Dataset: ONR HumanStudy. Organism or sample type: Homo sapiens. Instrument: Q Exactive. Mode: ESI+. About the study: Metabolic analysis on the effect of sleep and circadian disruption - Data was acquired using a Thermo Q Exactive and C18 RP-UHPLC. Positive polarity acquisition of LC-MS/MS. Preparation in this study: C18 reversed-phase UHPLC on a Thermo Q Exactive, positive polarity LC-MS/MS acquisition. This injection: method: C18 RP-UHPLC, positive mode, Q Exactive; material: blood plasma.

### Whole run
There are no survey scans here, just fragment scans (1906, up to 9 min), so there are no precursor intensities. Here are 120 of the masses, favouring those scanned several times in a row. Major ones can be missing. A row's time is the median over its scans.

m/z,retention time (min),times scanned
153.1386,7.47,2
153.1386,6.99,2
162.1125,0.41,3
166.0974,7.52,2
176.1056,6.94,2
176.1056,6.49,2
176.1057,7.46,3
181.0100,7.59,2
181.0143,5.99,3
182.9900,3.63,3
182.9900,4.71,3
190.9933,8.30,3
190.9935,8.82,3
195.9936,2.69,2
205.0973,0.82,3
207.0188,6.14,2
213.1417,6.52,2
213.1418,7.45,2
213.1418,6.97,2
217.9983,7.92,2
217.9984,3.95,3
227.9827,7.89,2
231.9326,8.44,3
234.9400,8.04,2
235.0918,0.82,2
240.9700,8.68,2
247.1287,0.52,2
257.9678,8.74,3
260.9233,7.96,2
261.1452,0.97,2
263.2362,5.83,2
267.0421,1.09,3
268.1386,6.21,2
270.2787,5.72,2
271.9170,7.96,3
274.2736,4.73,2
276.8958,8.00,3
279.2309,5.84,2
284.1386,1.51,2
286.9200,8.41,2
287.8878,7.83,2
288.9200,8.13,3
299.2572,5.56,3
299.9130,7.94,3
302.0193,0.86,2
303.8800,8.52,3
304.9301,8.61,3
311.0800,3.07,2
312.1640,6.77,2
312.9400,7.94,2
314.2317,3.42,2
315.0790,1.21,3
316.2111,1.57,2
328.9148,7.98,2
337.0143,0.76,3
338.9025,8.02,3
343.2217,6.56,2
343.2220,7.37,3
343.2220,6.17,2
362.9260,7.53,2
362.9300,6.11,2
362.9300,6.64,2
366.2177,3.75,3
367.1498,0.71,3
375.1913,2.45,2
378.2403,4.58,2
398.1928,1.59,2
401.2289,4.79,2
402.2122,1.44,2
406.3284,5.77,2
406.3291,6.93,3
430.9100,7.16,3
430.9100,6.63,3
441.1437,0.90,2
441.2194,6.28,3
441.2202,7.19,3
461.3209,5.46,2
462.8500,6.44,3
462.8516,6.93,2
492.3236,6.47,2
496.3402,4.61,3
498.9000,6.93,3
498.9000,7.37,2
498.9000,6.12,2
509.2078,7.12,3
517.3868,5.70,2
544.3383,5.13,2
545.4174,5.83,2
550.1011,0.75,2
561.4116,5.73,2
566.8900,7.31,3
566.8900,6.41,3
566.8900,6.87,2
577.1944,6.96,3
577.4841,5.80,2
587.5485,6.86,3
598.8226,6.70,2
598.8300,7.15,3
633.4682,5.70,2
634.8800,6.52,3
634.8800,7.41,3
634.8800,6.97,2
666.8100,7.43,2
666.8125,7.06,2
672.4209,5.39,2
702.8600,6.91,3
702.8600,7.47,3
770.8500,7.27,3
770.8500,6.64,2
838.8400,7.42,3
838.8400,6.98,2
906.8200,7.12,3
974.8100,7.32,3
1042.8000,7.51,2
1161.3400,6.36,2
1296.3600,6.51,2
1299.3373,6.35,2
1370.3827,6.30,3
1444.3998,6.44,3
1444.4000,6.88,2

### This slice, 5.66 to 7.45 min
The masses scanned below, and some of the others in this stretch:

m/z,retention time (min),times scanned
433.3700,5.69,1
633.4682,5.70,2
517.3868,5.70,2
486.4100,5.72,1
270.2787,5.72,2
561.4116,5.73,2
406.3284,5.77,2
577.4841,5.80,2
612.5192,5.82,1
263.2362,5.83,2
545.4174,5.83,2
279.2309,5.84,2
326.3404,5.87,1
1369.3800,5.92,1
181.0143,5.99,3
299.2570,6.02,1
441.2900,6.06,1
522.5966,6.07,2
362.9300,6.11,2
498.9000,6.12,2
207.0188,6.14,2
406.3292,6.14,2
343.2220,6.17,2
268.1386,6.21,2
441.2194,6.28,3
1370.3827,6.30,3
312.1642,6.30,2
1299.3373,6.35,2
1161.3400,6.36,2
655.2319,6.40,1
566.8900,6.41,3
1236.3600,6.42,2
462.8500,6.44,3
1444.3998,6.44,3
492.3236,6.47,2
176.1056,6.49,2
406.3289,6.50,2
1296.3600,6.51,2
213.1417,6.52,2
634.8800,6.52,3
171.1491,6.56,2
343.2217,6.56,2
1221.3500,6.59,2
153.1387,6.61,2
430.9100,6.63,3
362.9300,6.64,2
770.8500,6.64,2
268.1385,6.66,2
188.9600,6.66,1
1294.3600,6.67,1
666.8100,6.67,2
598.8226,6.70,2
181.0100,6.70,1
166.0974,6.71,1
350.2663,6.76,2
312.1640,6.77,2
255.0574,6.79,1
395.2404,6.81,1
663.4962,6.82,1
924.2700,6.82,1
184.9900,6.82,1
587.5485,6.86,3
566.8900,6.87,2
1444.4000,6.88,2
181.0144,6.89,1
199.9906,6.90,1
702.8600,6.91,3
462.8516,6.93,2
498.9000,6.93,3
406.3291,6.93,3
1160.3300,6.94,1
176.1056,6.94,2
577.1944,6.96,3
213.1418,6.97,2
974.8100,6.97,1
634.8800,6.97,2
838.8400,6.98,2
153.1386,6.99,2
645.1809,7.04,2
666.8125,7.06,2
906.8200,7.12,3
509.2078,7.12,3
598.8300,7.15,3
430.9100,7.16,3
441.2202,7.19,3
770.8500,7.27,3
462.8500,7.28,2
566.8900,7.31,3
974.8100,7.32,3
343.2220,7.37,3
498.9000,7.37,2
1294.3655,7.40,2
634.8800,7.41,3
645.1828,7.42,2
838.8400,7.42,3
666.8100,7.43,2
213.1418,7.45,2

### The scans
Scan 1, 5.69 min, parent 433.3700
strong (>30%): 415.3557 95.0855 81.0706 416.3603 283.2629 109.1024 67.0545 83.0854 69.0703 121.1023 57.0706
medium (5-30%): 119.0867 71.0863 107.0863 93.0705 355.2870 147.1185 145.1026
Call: By mass alone: 95.0855 C7H11+, 83.0854 C6H11+, 81.0706 C6H9+, 69.0703 C5H9+, 67.0545 C5H7+. Candidate ion formulas, none certain: C28H49O3+, score 0.72. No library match.

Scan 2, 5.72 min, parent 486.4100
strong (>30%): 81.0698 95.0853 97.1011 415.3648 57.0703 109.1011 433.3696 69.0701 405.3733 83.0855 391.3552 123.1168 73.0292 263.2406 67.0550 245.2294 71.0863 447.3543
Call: By mass alone: 109.1011 C8H13+, 97.1011 C7H13+, 95.0853 C7H11+, 81.0698 C6H9+, 57.0703 C4H9+. No formula scored well. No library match.

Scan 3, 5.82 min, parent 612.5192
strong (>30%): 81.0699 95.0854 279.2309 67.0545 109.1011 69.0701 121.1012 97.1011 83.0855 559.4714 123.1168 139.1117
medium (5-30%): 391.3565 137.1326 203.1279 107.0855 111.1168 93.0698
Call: Probably FA 36:3;O4, C36H66O6, as [M+NH4]+.

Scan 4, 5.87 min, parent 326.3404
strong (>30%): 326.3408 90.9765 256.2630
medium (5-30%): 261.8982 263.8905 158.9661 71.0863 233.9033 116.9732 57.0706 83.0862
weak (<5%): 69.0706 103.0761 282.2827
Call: Ion formula probably C21H44NO+. This scan alone may not settle the call. Some main peaks are unassigned, so the spectrum may be mixed.

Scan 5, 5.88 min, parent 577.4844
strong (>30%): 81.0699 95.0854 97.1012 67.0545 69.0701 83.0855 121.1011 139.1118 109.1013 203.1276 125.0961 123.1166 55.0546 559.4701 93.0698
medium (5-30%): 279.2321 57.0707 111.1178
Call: Comes out with scan 3, and the two masses fit one molecule, C36H66O6, as [M+NH4]+ there and [M+H-H2O]+ here. That would make the ion C36H65O5+.

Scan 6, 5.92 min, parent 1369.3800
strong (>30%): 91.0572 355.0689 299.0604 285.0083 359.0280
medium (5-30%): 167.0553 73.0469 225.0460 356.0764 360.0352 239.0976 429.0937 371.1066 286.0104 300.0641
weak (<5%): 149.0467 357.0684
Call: Reads as siloxane background ion.

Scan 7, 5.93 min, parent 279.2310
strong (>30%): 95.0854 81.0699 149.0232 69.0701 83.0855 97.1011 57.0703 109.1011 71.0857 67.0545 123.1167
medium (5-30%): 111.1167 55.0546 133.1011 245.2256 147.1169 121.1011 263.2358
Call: Peaks explained: 95.0854 C7H11+, 81.0699 C6H9+, 69.0701 C5H9+. Ion formula C18H31O2+; adduct and structure open.

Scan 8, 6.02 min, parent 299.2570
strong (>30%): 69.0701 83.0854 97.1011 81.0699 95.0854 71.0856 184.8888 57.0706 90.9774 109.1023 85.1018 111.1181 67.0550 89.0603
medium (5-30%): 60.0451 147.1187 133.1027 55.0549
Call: Ion formula C18H35O3+; adduct and structure open.

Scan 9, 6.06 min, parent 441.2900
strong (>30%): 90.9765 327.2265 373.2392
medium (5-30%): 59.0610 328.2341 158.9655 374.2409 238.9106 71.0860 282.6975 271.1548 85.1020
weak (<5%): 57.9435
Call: By mass alone: 85.1020 C6H13+, 71.0860 C5H11+, 59.0610 C2H7N2+. No formula scored well. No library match.

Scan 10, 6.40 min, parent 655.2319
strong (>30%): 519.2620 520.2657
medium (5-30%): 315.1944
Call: Candidate ion formulas, none certain: C32H40NaO13+, score 0.17. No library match.

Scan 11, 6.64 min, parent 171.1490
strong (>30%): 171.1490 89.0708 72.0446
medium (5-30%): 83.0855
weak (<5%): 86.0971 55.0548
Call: Assigned product ions: 89.0708 C3H9N2O+, 86.0971 C5H12N+, 83.0855 C6H11+, 72.0446 C3H6NO+. Ion C9H19N2O+, likely [M+H]+ of C9H18N2O; structure open.
Possible structures for C9H18N2O [M+H]+ (probability):
3-Cyclohexyl-1,1-dimethylurea, CN(C)C(=O)NC1CCCCC1: 0.28
other: 0.72

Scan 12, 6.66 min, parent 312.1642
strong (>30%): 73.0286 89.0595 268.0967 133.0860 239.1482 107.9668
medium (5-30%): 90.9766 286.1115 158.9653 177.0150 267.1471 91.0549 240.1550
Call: Ion formula probably C12H26NO8+. This scan alone may not settle the call.
Possible structures for C12H22O8 [M+NH4]+ (probability):
O=COCCOCCOCCOCCOCCOC=O (in silico): 0.11
other: 0.89

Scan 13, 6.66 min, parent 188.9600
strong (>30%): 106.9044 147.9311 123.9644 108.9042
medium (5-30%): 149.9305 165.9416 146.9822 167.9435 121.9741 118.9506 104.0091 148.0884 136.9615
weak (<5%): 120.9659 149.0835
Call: Reads as inorganic or metal-containing ion.

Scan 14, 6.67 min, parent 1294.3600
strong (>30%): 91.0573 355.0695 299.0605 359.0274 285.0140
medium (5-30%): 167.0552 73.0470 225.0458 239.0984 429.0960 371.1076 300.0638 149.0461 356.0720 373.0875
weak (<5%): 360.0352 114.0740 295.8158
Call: Reads as siloxane background ion.

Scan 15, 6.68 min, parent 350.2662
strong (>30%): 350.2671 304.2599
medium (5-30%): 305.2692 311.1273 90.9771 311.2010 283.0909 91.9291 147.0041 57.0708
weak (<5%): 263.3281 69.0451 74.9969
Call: Losses from the precursor: CH2O2 to 304.2599. By mass alone: 57.0708 C4H9+. No formula scored well. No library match.

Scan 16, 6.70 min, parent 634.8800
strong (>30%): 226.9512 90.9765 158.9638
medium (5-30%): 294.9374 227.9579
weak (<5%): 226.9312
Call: Reads as salt cluster ion.

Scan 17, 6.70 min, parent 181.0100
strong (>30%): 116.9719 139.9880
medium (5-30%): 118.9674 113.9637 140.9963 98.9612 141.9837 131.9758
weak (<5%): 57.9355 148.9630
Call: Reads as inorganic or metal-containing ion. This scan alone may not settle the call.

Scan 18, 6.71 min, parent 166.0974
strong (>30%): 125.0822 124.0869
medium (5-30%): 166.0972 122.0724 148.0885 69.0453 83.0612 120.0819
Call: Losses from the precursor: C2H2O to 124.0869. Ion formula C8H12N3O+; adduct and structure open. This scan alone may not settle the call.

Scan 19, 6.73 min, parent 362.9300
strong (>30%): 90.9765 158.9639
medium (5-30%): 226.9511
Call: Reads as salt cluster ion.

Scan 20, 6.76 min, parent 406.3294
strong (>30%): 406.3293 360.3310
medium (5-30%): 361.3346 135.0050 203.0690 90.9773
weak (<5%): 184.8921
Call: Ion formula probably C25H44NO3+. This scan alone may not settle the call.

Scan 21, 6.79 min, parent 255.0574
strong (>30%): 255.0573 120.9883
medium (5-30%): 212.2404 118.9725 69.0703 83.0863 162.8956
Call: No formula scored well. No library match.

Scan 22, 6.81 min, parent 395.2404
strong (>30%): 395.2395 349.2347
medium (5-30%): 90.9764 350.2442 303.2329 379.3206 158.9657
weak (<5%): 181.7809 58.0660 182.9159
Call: Losses from the precursor: CH2O2 to 349.2347. Assigned ions: 349.2347 C19H34NaO4+, 303.2329 C20H31O2+. Ion formula probably C20H36NaO6+.

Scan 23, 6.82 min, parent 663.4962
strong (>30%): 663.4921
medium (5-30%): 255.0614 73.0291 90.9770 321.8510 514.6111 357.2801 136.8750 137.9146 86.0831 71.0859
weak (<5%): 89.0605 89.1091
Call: By mass alone: 89.0605 C4H9O2+, 73.0291 C3H5O2+, 71.0859 C5H11+. Commonly read as 89.0605 (polyethylene glycol unit), though other structures fit. No formula scored well. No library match.

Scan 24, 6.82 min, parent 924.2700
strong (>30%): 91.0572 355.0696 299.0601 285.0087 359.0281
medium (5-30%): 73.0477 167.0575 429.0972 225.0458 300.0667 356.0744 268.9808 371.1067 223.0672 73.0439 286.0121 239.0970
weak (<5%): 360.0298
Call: Reads as siloxane background ion.

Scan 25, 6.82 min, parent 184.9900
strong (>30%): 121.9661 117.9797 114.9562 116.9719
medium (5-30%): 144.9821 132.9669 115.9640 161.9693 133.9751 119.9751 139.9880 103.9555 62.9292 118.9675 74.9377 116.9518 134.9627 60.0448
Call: Reads as inorganic or metal-containing ion.

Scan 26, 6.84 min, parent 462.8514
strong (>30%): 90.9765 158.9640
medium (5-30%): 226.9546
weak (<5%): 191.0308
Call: Reads as salt cluster ion (C4H8O10Cl2Na6K+).

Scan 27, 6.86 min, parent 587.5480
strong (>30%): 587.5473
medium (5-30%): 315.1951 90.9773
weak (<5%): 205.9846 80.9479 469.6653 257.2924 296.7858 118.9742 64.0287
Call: Ion formula C36H72N2NaO2+; adduct and structure open. Another ion of the same compound would help confirm this.

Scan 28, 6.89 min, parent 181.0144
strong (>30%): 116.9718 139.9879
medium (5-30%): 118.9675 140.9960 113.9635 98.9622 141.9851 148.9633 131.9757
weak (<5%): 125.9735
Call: Reads as inorganic or metal-containing ion.

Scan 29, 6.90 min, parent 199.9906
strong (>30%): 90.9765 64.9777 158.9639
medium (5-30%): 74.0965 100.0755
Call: Reads as inorganic or metal-containing ion.

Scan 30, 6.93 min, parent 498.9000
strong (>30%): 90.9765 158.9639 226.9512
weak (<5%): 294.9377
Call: Reads as salt cluster ion.

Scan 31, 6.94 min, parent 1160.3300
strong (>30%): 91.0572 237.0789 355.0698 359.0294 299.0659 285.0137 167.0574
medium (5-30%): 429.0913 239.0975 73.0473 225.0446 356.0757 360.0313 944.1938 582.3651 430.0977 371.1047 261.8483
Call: Reads as siloxane background ion.

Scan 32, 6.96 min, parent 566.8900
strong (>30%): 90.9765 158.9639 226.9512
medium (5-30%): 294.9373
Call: Reads as salt cluster ion.

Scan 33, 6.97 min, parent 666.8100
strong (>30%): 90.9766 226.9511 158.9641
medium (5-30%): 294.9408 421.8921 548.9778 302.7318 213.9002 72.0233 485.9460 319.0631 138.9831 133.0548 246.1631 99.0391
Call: Reads as inorganic or metal-containing ion.

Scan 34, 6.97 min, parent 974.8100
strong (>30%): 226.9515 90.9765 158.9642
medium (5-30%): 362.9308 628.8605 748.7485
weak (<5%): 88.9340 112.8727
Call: Reads as salt cluster ion.

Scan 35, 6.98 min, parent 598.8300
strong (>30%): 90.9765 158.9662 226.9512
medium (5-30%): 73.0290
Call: Reads as inorganic or metal-containing ion.

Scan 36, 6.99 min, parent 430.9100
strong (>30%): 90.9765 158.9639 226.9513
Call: Reads as salt cluster ion.

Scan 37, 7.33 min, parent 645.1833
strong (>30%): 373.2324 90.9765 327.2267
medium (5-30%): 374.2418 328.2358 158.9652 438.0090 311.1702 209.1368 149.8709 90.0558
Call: Ion C32H32F3N2O7S+; neutral C32H31F3N2O7S, RDBE 17; structure open.

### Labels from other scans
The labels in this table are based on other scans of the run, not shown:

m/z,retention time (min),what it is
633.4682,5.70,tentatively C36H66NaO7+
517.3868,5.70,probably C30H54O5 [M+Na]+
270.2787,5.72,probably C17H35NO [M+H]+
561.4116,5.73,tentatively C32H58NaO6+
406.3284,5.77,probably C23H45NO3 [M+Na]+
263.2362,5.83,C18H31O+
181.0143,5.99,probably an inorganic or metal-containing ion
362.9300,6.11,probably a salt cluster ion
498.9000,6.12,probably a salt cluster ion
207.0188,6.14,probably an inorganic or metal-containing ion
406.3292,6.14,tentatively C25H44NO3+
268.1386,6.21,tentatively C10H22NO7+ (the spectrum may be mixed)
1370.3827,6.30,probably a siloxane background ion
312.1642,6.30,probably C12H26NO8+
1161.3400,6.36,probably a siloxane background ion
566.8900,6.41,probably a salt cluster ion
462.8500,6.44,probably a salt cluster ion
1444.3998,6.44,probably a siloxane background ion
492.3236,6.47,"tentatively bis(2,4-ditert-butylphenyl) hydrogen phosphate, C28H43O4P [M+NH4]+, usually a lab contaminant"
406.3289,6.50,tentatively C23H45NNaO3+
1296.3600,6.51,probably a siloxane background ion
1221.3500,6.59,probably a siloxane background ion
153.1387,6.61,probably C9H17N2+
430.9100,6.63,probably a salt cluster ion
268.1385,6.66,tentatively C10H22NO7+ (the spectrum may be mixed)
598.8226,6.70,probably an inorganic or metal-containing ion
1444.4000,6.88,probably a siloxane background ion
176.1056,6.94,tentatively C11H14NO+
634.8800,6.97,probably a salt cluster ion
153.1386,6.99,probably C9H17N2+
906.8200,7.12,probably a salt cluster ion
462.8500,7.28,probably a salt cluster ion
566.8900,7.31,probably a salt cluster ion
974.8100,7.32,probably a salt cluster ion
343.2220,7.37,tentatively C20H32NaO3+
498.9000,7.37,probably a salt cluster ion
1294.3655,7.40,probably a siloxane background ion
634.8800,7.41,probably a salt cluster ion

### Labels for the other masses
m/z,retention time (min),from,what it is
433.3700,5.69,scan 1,unknown
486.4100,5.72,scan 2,unknown
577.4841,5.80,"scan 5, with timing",probably [M+H-H2O]+ of the molecule that gives 612.5192 (likely FA 36:3;O4)
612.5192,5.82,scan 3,"likely FA 36:3;O4, C36H66O6 [M+NH4]+"
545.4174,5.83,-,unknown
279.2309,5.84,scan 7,C18H31O2+
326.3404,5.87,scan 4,tentatively C21H44NO+ (the spectrum may be mixed)
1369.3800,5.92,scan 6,probably a siloxane background ion
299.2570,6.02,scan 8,C18H35O3+
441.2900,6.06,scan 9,unknown
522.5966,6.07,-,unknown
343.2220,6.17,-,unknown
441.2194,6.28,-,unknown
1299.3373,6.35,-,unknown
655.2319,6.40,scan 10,unknown
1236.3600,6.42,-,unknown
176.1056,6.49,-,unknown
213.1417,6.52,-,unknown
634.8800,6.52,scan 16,probably a salt cluster ion
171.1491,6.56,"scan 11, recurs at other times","probably C9H18N2O [M+H]+ (perhaps background, or a peak's tail)"
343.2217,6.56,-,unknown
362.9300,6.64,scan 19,probably a salt cluster ion
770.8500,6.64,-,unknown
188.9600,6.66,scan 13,probably an inorganic or metal-containing ion
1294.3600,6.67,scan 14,probably a siloxane background ion
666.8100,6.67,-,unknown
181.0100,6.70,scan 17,probably an inorganic or metal-containing ion
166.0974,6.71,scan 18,probably C8H12N3O+
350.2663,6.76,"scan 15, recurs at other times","unknown (perhaps background, or a peak's tail)"
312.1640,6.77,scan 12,tentatively C12H26NO8+
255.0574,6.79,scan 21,unknown
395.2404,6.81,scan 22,tentatively C20H36NaO6+
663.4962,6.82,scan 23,unknown
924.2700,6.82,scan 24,probably a siloxane background ion
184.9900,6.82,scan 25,probably an inorganic or metal-containing ion
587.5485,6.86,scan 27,probably C36H72N2NaO2+
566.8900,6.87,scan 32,probably a salt cluster ion
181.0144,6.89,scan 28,probably an inorganic or metal-containing ion
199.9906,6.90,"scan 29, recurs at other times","probably an inorganic or metal-containing ion (perhaps background, or a peak's tail)"
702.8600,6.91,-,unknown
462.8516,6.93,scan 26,probably a salt cluster ion
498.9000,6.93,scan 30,probably a salt cluster ion
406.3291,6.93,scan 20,tentatively C25H44NO3+
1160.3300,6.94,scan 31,probably a siloxane background ion
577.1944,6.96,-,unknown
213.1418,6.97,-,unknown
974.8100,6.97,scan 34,probably a salt cluster ion
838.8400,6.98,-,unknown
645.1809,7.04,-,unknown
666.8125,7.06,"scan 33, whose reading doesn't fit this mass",unknown
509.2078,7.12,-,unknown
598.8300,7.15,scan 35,probably an inorganic or metal-containing ion
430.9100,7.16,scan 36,probably a salt cluster ion
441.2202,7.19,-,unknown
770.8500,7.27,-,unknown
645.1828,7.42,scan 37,C32H32F3N2O7S+
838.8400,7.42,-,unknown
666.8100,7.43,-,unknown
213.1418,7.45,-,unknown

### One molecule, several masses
- At 5.82 min, 2 masses probably come from one molecule, likely FA 36:3;O4 (C36H66O6): 612.5192 [M+NH4]+ and 577.4841 [M+H-H2O]+.